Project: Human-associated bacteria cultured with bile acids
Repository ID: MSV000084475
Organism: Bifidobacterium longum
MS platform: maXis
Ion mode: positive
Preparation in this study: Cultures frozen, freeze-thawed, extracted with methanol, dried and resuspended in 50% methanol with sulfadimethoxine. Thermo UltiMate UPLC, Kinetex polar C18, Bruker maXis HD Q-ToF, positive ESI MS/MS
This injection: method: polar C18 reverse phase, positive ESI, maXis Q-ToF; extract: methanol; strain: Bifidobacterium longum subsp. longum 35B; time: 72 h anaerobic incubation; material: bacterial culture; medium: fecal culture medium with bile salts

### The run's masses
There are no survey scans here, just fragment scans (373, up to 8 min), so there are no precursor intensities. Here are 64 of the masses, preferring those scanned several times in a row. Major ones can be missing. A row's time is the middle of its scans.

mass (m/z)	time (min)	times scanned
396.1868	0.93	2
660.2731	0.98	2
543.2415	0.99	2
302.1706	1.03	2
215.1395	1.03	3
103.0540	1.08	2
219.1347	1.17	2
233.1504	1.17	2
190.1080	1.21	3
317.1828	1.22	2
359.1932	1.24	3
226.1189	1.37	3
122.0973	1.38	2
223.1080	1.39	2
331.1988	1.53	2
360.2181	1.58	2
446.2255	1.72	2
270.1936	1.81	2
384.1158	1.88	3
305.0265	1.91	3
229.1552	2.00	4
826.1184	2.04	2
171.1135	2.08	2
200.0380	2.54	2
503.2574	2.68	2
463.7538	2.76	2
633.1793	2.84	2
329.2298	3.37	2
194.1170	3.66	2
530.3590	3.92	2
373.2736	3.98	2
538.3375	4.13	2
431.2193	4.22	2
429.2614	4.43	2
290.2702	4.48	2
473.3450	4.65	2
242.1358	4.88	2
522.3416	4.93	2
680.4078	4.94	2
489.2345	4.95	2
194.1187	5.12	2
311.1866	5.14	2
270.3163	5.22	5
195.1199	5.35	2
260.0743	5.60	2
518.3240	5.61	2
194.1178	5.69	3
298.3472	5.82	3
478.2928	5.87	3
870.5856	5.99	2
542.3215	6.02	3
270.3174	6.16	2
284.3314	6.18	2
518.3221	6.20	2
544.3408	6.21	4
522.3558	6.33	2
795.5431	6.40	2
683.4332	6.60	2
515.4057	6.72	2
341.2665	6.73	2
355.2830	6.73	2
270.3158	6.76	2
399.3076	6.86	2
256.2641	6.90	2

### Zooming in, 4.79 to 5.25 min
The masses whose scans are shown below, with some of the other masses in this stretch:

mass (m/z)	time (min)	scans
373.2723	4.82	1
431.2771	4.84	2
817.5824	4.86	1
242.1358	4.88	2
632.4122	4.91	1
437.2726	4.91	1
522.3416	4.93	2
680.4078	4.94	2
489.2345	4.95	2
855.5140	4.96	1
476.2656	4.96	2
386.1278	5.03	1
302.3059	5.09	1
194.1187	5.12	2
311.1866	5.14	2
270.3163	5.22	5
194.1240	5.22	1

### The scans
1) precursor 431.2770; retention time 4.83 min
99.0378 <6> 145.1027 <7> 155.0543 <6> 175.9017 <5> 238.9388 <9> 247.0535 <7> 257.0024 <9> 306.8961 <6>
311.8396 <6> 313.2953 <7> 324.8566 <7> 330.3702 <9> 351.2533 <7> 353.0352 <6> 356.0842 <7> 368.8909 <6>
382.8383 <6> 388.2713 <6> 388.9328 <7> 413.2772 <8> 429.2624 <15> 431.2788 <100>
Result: Ion formula C24H40NaO5+; adduct and structure open. A better scan would help confirm this.

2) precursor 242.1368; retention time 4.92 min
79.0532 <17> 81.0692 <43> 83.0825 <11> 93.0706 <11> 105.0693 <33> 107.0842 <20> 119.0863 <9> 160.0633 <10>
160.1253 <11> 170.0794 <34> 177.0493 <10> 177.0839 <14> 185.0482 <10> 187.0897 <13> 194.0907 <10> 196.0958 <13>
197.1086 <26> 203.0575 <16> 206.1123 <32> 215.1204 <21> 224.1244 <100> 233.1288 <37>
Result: Mass differences fit C2H6O to 196.0958. Fragments with one fitting formula: 105.0693 C8H9+, 81.0692 C6H9+. Formula: undetermined. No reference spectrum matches.

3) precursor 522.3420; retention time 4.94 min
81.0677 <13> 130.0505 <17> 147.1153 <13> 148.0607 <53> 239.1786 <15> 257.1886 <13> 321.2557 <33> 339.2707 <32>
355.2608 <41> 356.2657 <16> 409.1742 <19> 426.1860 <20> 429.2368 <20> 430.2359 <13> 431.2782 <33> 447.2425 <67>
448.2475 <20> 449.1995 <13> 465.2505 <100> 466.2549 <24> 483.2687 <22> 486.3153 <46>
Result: Tentative composition C29H48NO7+. Much of the strong signal is not assigned to this ion.

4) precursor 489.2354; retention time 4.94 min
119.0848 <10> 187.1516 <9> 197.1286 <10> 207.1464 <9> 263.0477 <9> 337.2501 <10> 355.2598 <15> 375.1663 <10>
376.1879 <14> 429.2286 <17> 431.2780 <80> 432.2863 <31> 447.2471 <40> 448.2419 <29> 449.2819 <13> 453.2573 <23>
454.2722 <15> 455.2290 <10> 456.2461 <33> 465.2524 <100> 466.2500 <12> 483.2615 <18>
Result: Mass differences fit HCl to 453.2573. Fragments with one fitting formula: 119.0848 C9H11+. Formula: undetermined. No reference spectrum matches.

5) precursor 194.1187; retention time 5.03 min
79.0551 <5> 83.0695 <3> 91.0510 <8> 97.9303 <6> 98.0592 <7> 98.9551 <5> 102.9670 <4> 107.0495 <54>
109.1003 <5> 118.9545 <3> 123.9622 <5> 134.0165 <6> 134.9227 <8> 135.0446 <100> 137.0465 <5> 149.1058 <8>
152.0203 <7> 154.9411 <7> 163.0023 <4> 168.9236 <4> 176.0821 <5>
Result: Ion formula C11H16NO2+; adduct and structure open. A better scan would help confirm this.
Peak assignments: 79.0551: C6H7+; 98.0592: C5H8NO+ (C6H8O lost); 107.0495: C7H7O+ (C4H9NO lost); 109.1003: C8H13+ (C3H3NO2 lost); 135.0446: C8H7O2+ (C3H9N lost)

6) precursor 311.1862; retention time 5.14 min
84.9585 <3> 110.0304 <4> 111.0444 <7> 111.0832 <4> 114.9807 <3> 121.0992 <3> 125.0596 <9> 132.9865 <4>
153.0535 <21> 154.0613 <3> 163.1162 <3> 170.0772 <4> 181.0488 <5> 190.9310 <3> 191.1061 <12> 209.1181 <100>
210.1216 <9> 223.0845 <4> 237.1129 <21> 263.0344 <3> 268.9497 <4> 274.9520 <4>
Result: Tentative composition C17H27O5+. A better scan would help confirm this.
Candidates for C17H26O5 [M+H]+, with the chance of each: COCCCOc1cc(CC(C(=O)O)C(C)C)ccc1OC: 12%; something else: 88%
Peak assignments: 111.0444: C6H7O2+; 125.0596: C7H9O2+; 181.0488: C9H9O4+; 191.1061: C12H15O2+; 209.1181: C12H17O3+; 237.1129: C13H17O4+ (C4H10O lost)

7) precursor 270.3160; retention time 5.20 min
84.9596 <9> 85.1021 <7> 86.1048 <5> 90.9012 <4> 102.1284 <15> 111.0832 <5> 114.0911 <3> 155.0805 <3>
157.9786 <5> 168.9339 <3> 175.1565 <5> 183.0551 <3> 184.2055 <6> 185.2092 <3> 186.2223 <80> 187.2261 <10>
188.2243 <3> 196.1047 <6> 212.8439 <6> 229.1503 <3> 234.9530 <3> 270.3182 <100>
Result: Fragments with one fitting formula: 102.1284 C6H16N+, 85.1021 C6H13+. Ranked ion formulas (unconfirmed): C18H40N+ 0.48. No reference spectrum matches.

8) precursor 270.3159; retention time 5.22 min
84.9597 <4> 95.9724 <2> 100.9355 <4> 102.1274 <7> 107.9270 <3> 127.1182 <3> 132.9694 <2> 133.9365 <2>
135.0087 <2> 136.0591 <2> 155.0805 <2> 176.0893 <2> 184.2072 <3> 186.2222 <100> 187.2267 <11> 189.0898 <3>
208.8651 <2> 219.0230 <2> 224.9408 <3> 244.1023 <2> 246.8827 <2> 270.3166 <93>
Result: Ion formula C18H40N+; adduct and structure open. Class: Organonitrogen compounds. A better scan would help confirm this.
Peak assignments: 102.1274: C6H16N+; 186.2222: C12H28N+ (C6H12 lost); 270.3166: precursor

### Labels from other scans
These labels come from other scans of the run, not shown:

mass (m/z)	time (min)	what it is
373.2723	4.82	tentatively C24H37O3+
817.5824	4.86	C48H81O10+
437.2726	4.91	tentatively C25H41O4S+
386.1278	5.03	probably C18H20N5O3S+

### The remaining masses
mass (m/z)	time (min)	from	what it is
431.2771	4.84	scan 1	probably C24H40NaO5+
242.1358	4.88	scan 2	unassigned
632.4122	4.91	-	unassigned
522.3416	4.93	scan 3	tentatively C29H48NO7+ (the spectrum may be mixed)
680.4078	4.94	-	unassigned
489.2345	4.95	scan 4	unassigned
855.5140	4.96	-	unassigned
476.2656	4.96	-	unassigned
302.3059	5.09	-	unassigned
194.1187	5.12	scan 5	probably C11H16NO2+
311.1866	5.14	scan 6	tentatively C17H27O5+
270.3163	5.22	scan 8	probably C18H40N+
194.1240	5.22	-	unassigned